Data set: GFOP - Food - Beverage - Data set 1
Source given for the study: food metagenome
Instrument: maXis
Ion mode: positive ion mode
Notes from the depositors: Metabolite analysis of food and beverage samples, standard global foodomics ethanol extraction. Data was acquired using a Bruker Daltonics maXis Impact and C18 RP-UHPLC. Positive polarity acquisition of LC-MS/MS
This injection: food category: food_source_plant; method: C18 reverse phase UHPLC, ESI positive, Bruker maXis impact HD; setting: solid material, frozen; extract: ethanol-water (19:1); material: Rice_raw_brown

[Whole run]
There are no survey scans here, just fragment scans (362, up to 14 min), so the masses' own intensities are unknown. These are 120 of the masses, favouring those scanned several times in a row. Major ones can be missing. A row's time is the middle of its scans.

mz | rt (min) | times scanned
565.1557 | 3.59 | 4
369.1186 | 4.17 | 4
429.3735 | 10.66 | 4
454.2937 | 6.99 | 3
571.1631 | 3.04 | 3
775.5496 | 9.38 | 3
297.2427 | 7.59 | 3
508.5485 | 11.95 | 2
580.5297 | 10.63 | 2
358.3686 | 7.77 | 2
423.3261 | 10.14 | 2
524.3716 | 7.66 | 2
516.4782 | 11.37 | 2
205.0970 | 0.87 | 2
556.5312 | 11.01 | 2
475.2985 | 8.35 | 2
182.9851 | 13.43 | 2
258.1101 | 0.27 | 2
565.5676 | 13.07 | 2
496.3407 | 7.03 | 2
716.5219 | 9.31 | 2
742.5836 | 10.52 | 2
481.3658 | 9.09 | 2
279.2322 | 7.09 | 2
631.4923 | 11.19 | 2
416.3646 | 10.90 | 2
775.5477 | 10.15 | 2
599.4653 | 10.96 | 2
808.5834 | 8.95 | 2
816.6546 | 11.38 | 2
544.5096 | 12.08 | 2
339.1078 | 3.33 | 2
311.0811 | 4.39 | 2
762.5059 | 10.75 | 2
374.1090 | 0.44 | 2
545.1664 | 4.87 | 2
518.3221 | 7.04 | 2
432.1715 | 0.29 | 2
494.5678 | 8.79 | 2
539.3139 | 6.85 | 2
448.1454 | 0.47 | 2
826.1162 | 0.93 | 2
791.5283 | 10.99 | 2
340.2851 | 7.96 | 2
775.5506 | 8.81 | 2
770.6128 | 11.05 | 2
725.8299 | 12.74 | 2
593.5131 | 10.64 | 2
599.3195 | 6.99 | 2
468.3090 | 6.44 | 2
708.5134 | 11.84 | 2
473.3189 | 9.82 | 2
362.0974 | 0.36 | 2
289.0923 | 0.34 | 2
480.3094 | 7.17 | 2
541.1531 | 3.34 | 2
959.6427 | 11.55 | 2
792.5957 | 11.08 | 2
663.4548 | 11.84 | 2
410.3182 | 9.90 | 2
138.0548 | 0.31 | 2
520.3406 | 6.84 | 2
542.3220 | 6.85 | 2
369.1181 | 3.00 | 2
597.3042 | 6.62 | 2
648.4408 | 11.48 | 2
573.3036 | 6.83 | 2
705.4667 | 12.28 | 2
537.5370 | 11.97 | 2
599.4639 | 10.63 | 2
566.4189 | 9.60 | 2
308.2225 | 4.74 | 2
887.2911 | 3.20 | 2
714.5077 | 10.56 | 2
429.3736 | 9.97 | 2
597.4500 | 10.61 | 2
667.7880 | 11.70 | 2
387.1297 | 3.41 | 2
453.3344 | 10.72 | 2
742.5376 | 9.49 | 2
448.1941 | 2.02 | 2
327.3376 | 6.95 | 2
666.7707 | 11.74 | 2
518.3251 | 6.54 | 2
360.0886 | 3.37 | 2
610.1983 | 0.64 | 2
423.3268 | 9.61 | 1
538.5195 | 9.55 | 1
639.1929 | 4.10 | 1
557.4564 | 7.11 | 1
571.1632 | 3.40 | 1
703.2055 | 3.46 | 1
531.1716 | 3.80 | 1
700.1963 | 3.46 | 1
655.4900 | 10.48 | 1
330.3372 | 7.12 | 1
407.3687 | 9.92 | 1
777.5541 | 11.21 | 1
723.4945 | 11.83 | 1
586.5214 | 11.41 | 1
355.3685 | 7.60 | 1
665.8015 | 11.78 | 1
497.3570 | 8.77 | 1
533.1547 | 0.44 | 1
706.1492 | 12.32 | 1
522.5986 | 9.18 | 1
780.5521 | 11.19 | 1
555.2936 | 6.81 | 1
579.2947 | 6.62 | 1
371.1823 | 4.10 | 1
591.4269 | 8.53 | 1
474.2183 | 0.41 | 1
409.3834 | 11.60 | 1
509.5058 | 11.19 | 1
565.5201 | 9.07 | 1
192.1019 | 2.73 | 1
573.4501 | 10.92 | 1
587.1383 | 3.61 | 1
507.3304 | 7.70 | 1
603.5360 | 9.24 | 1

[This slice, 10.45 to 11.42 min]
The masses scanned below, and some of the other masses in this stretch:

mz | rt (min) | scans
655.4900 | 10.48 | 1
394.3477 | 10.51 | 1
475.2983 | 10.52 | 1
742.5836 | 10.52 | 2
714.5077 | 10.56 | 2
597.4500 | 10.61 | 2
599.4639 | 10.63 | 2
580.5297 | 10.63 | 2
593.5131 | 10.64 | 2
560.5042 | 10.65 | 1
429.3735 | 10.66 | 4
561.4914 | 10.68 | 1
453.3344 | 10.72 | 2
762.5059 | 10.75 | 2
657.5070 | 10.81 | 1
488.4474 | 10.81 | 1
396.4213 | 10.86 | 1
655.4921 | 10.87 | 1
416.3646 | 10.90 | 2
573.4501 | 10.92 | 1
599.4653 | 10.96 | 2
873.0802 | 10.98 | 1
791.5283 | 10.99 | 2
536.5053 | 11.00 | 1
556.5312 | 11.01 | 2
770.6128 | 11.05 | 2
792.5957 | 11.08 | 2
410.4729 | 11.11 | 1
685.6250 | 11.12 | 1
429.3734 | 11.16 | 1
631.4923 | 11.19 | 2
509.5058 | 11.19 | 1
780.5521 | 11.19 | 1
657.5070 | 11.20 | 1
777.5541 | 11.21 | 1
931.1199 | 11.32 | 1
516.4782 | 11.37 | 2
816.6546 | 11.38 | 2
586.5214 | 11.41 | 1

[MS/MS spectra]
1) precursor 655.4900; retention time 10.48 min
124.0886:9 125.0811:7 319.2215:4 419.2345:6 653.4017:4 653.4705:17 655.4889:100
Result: Tentative composition C39H68NaO6+. This scan alone may not settle the call.

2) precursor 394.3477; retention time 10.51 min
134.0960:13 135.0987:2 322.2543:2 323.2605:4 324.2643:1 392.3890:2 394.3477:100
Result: Likely DODPA, CC(C)(C)CC(C)(C)c1ccc(Nc2ccc(C(C)(C)CC(C)(C)C)cc2)cc1 (C28H43N, [M+H]+). Confidence 0.71.
Peaks:
- m/z 134.0960 C9H12N+
- m/z 322.2543 C23H32N+ (*C(C)(C)c1ccc(Nc2ccc(C(C)(C)CC(C)(C)C)cc2)cc1)
- m/z 323.2605 C23H33N+•
- m/z 394.3477 precursor
Ranked candidates for C28H43N [M+H]+:
- DODPA, CC(C)(C)CC(C)(C)c1ccc(Nc2ccc(C(C)(C)CC(C)(C)C)cc2)cc1 0.71
- CCCCCC(C)(C)c1ccc(Nc2ccc(C(C)(C)CCCCC)cc2)cc1 0.12
- CCC(C)(C)C(C)(C)c1ccc(Nc2ccc(C(C)(C)C(C)(C)CC)cc2)cc1 0.04
- other 0.13

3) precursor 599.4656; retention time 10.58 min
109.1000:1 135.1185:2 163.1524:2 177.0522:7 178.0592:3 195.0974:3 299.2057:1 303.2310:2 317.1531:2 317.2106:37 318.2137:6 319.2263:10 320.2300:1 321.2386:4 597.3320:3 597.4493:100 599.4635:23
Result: Ion C36H64NaO5+, likely [M+Na]+ of C36H64O5; structure open.

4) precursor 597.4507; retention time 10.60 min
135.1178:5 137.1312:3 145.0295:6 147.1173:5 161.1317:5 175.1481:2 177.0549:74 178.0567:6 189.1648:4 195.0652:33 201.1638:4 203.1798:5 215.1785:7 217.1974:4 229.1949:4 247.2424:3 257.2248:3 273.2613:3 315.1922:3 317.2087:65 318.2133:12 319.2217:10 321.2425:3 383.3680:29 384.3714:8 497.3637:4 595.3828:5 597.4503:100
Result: By mass alone: 147.1173 C11H15+, 135.1178 C10H15+. No confident formula. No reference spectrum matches.

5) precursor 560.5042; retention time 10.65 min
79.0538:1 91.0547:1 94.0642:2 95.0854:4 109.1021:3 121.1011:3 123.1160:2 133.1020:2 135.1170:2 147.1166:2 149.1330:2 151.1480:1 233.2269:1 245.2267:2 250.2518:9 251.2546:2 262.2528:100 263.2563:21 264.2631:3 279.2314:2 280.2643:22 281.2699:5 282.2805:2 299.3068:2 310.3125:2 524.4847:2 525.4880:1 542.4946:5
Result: Tentatively the lipid Cer 36:4;O2 (C36H65NO3, [M+H]+). Confidence 0.50.
Peaks:
- m/z 95.0854 C7H11+
- m/z 262.2528 C18H32N+
- m/z 280.2643 C18H34NO+
- m/z 542.4946 C36H64NO2+

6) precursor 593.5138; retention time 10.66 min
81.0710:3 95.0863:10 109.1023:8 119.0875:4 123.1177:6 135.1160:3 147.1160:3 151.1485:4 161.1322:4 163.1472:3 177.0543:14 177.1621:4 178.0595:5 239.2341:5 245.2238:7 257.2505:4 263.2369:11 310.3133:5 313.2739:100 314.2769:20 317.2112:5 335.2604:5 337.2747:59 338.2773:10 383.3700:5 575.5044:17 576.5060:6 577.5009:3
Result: Tentative composition C37H69O5+.
Peaks:
- m/z 95.0863 C7H11+
- m/z 109.1023 C8H13+
- m/z 123.1177 C9H15+
- m/z 161.1322 C12H17+
- m/z 177.0543 C10H9O3+
- m/z 263.2369 C18H31O+
- m/z 313.2739 C19H37O3+
- m/z 317.2112 C20H29O3+
- m/z 337.2747 C21H37O3+
- m/z 575.5044 C37H67O4+

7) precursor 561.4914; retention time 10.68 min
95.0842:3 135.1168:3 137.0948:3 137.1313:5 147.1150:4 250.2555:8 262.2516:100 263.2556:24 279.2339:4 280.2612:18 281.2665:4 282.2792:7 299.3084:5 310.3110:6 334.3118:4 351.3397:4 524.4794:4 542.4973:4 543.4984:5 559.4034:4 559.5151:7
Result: Tentative composition C36H65O4+. This scan alone may not settle the call. Some main peaks are unassigned, so the spectrum may be mixed.

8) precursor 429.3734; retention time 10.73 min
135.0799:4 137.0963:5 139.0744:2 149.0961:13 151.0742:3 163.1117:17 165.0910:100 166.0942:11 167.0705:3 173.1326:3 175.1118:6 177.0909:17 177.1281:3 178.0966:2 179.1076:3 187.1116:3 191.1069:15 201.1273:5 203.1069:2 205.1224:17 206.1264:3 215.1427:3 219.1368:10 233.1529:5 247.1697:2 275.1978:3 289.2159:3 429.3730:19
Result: Ion C29H49O2+, likely [M+H]+ of C29H48O2; structure open. Confidence 0.73.
Peaks:
- m/z 135.0799 C9H11O+
- m/z 137.0963 C9H13O+
- m/z 149.0961 C10H13O+
- m/z 163.1117 C11H15O+
- m/z 165.0910 C10H13O2+
- m/z 175.1118 C12H15O+
- m/z 177.0909 C11H13O2+
- m/z 191.1069 C12H15O2+
- m/z 201.1273 C14H17O+
- m/z 205.1224 C13H17O2+
- m/z 429.3730 precursor

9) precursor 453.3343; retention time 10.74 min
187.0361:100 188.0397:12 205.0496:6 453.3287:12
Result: Tentative composition C28H46NaO3+. Confidence 0.58.
Peaks:
- m/z 187.0361 C9H8NaO3+
Ranked candidates for C28H46O3 [M+Na]+:
- Cc1c(O)cc2c(c1C=O)OC(C)(CCCC(C)CCCC(C)CCCC(C)C)CC2 0.11
- Cc1cc(O)c(C=O)c2c1OC(C)(CCCC(C)CCCC(C)CCCC(C)C)CC2 0.10
- CC(=O)c1c(O)ccc2c1OC(C)(CCCC(C)CCCC(C)CCCC(C)C)CC2 0.06
- CC(=O)c1cc2c(cc1O)OC(C)(CCCC(C)CCCC(C)CCCC(C)C)CC2 0.04
- other 0.69

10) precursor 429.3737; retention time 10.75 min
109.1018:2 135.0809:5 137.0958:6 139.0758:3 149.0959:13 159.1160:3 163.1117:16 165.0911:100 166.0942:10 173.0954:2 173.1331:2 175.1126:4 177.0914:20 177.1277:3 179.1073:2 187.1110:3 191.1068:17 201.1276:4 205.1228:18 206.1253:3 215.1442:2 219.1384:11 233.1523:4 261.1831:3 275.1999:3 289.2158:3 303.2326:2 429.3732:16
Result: Ion C29H49O2+, likely [M+H]+ of C29H48O2; structure open. Confidence 0.73.
Peaks:
- m/z 135.0809 C9H11O+
- m/z 137.0958 C9H13O+
- m/z 149.0959 C10H13O+
- m/z 163.1117 C11H15O+
- m/z 165.0911 C10H13O2+
- m/z 175.1126 C12H15O+
- m/z 177.0914 C11H13O2+
- m/z 191.1068 C12H15O2+
- m/z 205.1228 C13H17O2+
- m/z 219.1384 C14H19O2+
- m/z 429.3732 precursor

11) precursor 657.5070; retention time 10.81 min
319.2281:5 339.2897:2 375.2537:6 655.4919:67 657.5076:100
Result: Composition C39H70NaO6+; not identified further.

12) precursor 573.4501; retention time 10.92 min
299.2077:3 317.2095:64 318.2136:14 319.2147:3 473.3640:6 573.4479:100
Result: Tentative composition C34H62NaO5+. This ion alone may not settle the call. Confidence 0.80.
Peaks:
- m/z 317.2095 C18H30NaO3+
- m/z 573.4479 precursor

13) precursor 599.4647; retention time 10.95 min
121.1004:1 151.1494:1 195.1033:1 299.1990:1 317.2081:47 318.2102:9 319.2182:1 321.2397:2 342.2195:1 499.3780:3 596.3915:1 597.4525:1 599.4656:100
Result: Ion C36H64NaO5+, likely [M+Na]+ of C36H64O5; structure open. Confidence 0.73. Likely class: Fatty Acyls.
Peaks:
- m/z 317.2081 C18H30NaO3+
- m/z 321.2397 C18H34NaO3+
- m/z 499.3780 C30H52NaO4+
- m/z 599.4656 precursor

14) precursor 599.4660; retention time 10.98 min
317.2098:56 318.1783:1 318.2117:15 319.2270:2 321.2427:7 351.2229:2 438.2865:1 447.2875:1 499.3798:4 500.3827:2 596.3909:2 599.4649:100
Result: Ion C36H64NaO5+, likely [M+Na]+ of C36H64O5; structure open. Confidence 0.72.
Peaks:
- m/z 317.2098 C18H30NaO3+
- m/z 321.2427 C20H33O3+
- m/z 599.4649 precursor

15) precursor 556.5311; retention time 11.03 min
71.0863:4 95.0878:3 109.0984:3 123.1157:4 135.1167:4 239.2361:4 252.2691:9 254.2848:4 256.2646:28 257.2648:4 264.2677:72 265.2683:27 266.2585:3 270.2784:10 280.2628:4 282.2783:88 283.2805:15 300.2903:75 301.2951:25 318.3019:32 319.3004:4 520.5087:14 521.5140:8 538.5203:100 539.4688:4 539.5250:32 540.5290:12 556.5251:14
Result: Probably Cer 34:0;O3, C34H69NO4, as [M+H]+.

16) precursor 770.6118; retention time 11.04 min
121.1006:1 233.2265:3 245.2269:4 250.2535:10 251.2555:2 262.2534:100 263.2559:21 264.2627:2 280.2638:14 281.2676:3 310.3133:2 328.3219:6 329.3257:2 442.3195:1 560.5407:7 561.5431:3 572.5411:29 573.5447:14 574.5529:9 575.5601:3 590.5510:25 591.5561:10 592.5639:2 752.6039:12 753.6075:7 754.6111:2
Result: [M+H]+ of HexCer 38:2;O3, C44H83NO9. Confidence 0.99.
Peaks:
- m/z 245.2269 C18H29+
- m/z 250.2535 C17H32N+
- m/z 262.2534 C18H32N+
- m/z 280.2638 C18H34NO+
- m/z 328.3219 C20H42NO2+
- m/z 560.5407 C37H70NO2+
- m/z 572.5411 C38H70NO2+
- m/z 590.5510 C38H72NO3+
- m/z 752.6039 C44H82NO8+

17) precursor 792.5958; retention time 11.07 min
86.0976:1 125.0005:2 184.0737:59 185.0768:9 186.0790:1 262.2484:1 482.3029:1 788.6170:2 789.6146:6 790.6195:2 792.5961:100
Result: Appears at about the same time as scan 16, and the two masses fit one molecule, C44H83NO9, as [M+H]+ there and [M+Na]+ here. From this scan alone: Ion C46H83NO7P+, likely [M+H]+ of C46H82NO7P; structure open. Confidence 0.89.
Peaks:
- m/z 125.0005 C2H6O4P+
- m/z 184.0737 C5H15NO4P+
- m/z 792.5961 precursor

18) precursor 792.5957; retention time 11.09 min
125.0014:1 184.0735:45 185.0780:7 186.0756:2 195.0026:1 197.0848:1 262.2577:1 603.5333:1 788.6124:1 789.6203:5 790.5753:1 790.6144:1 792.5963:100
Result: Appears at about the same time as scan 16, and together they fit one molecule, C44H83NO9, as [M+H]+ there and [M+Na]+ here. Without that clue: Ion C46H83NO7P+, likely [M+H]+ of C46H82NO7P; structure open. Confidence 0.89.
Peaks:
- m/z 184.0735 C5H15NO4P+
- m/z 792.5963 precursor

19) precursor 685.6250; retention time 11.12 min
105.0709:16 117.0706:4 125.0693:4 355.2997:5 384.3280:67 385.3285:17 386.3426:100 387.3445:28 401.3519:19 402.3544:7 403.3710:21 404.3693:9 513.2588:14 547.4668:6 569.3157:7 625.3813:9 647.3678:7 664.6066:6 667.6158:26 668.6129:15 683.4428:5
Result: Losses from the precursor: H2O to 667.6158. Ranked ion formulas (unconfirmed): C44H81N2O3+ 0.86. The first would be C44H80N2O3 as [M+H]+. If C44H81N2O3+: peaks explained: 667.6158 C44H79N2O2+, 401.3519 C26H45N2O+, 386.3426 C26H44NO+, 384.3280 C26H42NO+, 355.2997 C25H39O+, 105.0709 C8H9+. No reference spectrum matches.

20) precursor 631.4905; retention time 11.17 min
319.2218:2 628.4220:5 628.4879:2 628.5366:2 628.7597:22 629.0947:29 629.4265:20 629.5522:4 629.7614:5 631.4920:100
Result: Tentative composition C37H68NaO6+.

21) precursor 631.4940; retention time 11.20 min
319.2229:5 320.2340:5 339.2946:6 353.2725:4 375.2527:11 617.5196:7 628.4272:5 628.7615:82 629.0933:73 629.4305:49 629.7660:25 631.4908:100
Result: Tentative composition C37H68NaO6+. Some main peaks are unassigned, so the spectrum may be mixed.

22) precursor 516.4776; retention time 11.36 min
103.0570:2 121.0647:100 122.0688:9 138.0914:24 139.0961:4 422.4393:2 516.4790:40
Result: [M+H]+ of C34H61NO2; a weak lead is N-[2-(4-hydroxyphenyl)ethyl]hexacosanamide, CCCCCCCCCCCCCCCCCCCCCCCCCC(=O)NCCc1ccc(O)cc1 or something close to it. Confidence 0.57. Likely class: Phenols.
Peaks:
- m/z 121.0647 C8H9O+
- m/z 138.0914 C8H12NO+
- m/z 516.4790 precursor

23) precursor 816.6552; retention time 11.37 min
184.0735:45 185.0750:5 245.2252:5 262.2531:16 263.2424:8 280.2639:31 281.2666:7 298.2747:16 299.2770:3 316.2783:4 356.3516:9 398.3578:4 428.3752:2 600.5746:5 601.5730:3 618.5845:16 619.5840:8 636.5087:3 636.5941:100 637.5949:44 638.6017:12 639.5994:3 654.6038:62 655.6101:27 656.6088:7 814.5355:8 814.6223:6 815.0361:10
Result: Losses from the precursor: C6H10O5 to 654.6038, C6H12O6 to 636.5941. No confident formula. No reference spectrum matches.

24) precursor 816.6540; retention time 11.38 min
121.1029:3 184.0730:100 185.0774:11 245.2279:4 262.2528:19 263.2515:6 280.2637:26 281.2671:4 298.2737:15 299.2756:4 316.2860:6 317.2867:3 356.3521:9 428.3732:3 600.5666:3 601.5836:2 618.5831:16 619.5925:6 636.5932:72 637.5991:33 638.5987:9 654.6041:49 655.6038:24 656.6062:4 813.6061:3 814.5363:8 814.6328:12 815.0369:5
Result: Losses from the precursor: C6H10O5 to 654.6041, C6H12O6 to 636.5932. No confident formula. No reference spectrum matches.

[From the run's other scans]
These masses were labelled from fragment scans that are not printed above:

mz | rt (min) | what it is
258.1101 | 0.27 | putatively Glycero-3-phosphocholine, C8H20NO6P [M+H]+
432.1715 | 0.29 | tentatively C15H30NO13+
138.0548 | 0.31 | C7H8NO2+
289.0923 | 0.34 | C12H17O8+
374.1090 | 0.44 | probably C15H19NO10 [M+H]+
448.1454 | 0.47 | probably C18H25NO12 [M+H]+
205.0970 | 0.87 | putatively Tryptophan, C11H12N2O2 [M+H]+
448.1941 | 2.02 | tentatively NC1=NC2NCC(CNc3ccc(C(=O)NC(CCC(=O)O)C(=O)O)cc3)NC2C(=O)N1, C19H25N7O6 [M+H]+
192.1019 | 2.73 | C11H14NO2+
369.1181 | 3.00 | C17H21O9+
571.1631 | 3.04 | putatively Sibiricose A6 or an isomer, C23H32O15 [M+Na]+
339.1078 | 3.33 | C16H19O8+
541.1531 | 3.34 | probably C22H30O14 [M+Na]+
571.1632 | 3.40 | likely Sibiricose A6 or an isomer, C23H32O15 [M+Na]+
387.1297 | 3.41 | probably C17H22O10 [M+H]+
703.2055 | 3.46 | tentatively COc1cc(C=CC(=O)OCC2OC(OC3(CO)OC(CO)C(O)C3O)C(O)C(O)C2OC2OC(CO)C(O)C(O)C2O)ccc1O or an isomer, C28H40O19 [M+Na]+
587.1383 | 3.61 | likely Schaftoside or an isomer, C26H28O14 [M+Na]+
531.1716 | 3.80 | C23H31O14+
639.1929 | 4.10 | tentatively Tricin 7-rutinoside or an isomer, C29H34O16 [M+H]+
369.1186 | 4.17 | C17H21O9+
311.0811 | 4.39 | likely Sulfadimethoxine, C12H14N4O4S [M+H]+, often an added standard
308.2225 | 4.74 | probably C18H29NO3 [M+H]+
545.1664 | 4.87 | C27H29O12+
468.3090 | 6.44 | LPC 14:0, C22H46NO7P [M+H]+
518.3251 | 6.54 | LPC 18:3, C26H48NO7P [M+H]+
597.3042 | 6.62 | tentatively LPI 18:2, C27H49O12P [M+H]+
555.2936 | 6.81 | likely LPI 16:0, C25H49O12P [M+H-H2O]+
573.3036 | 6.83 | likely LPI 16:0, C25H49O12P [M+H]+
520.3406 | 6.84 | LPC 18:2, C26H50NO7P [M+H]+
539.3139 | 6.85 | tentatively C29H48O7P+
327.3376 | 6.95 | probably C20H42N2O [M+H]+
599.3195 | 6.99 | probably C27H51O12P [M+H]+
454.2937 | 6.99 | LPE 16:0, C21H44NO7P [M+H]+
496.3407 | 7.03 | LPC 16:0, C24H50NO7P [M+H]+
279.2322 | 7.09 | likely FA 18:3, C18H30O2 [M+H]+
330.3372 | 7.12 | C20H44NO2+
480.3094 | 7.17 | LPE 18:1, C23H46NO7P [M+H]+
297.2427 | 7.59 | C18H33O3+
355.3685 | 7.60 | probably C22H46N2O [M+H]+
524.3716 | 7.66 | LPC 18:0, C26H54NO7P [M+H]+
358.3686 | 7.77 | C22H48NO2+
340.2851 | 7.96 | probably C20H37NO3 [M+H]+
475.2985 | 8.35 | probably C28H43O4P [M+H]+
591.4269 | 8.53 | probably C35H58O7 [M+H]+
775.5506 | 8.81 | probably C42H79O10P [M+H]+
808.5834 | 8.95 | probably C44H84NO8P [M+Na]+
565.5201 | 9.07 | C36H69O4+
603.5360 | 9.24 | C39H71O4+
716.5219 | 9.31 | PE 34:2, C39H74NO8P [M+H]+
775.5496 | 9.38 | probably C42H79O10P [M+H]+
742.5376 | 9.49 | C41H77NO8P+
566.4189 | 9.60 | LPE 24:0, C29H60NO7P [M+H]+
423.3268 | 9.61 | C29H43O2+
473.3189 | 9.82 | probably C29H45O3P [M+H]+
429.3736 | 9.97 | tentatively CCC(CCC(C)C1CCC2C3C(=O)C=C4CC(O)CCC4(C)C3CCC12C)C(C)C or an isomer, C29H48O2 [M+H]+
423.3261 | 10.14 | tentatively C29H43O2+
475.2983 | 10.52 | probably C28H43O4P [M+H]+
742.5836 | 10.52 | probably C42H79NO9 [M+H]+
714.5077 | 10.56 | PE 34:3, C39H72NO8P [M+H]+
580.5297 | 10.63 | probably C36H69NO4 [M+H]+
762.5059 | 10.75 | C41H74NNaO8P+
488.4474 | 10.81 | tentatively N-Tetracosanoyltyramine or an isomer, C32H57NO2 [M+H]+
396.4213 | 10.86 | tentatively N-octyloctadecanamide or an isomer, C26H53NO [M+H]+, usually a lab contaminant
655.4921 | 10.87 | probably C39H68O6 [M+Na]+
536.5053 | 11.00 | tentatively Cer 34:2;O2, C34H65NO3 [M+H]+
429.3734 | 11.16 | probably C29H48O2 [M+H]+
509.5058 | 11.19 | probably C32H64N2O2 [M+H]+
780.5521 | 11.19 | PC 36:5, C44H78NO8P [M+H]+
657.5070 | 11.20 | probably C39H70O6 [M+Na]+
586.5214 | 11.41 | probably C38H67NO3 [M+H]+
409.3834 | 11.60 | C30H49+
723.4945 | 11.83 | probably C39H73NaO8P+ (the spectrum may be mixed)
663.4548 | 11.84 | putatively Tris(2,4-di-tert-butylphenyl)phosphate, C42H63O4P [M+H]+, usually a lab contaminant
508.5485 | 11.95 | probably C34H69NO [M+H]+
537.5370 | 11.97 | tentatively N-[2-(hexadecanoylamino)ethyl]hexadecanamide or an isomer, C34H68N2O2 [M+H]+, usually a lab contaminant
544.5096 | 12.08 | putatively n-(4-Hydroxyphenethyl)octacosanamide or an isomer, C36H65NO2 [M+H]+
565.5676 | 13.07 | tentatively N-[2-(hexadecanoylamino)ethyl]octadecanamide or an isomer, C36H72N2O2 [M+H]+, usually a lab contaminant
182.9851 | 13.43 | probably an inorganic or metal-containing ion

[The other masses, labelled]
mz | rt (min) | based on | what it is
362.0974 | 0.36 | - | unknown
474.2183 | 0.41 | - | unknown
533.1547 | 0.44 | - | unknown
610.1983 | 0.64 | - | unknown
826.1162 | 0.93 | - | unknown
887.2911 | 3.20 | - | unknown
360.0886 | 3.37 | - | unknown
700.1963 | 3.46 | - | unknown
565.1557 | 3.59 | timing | probably [M+H]+ of the molecule that gives 587.1383 (likely Schaftoside or an isomer)
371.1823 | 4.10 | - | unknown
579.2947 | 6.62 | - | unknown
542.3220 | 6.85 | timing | probably [M+Na]+ of the molecule that gives 520.3406 (LPC 18:2)
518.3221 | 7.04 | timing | probably [M+Na]+ of the molecule that gives 496.3407 (LPC 16:0)
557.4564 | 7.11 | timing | probably [2M+H]+ of the molecule that gives 279.2322 (likely FA 18:3)
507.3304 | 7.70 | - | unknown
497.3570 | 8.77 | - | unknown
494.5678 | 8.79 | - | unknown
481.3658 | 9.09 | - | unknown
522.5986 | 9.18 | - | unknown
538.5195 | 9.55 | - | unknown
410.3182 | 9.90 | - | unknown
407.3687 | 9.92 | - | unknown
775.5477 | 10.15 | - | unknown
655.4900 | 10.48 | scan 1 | tentatively C39H68NaO6+
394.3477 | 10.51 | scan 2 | likely DODPA, C28H43N [M+H]+, usually a lab contaminant
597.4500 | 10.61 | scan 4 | unknown
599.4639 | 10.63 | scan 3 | probably C36H64O5 [M+Na]+
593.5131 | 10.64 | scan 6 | tentatively C37H69O5+
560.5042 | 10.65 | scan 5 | tentatively Cer 36:4;O2, C36H65NO3 [M+H]+
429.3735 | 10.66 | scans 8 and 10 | probably C29H48O2 [M+H]+
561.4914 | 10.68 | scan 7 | tentatively C36H65O4+ (the spectrum may be mixed)
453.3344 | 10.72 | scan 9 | tentatively C28H46NaO3+
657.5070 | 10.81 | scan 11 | probably C39H70NaO6+
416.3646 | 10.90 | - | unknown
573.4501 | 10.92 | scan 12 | tentatively C34H62NaO5+
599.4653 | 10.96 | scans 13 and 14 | probably C36H64O5 [M+Na]+
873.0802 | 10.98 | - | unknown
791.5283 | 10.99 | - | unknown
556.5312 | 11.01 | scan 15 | likely Cer 34:0;O3, C34H69NO4 [M+H]+
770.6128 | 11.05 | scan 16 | HexCer 38:2;O3, C44H83NO9 [M+H]+
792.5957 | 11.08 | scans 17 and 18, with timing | probably C46H82NO7P [M+H]+, though it may just be [M+Na]+ of the molecule that gives 770.6128 (HexCer 38:2;O3)
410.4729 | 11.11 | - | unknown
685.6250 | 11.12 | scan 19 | unknown
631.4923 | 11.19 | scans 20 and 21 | tentatively C37H68NaO6+
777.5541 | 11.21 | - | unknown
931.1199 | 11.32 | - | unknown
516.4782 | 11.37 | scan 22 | tentatively N-[2-(4-hydroxyphenyl)ethyl]hexacosanamide or an isomer, C34H61NO2 [M+H]+
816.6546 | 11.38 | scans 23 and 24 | unknown
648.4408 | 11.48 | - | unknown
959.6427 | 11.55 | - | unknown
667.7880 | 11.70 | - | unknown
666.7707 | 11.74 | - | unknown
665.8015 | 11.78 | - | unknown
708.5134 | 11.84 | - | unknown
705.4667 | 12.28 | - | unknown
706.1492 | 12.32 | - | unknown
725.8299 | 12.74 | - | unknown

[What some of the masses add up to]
- At 3.61 min, 2 masses probably come from one molecule, likely Schaftoside or an isomer (C26H28O14): 587.1383 [M+Na]+ and 565.1557 [M+H]+.
- At 6.84 min, 2 masses probably come from one molecule, LPC 18:2 (C26H50NO7P): 520.3406 [M+H]+ and 542.3220 [M+Na]+.
- At 7.03 min, 2 masses probably come from one molecule, LPC 16:0 (C24H50NO7P): 496.3407 [M+H]+ and 518.3221 [M+Na]+.
- At 7.09 min, 2 masses probably come from one molecule, likely FA 18:3 (C18H30O2): 279.2322 [M+H]+ and 557.4564 [2M+H]+.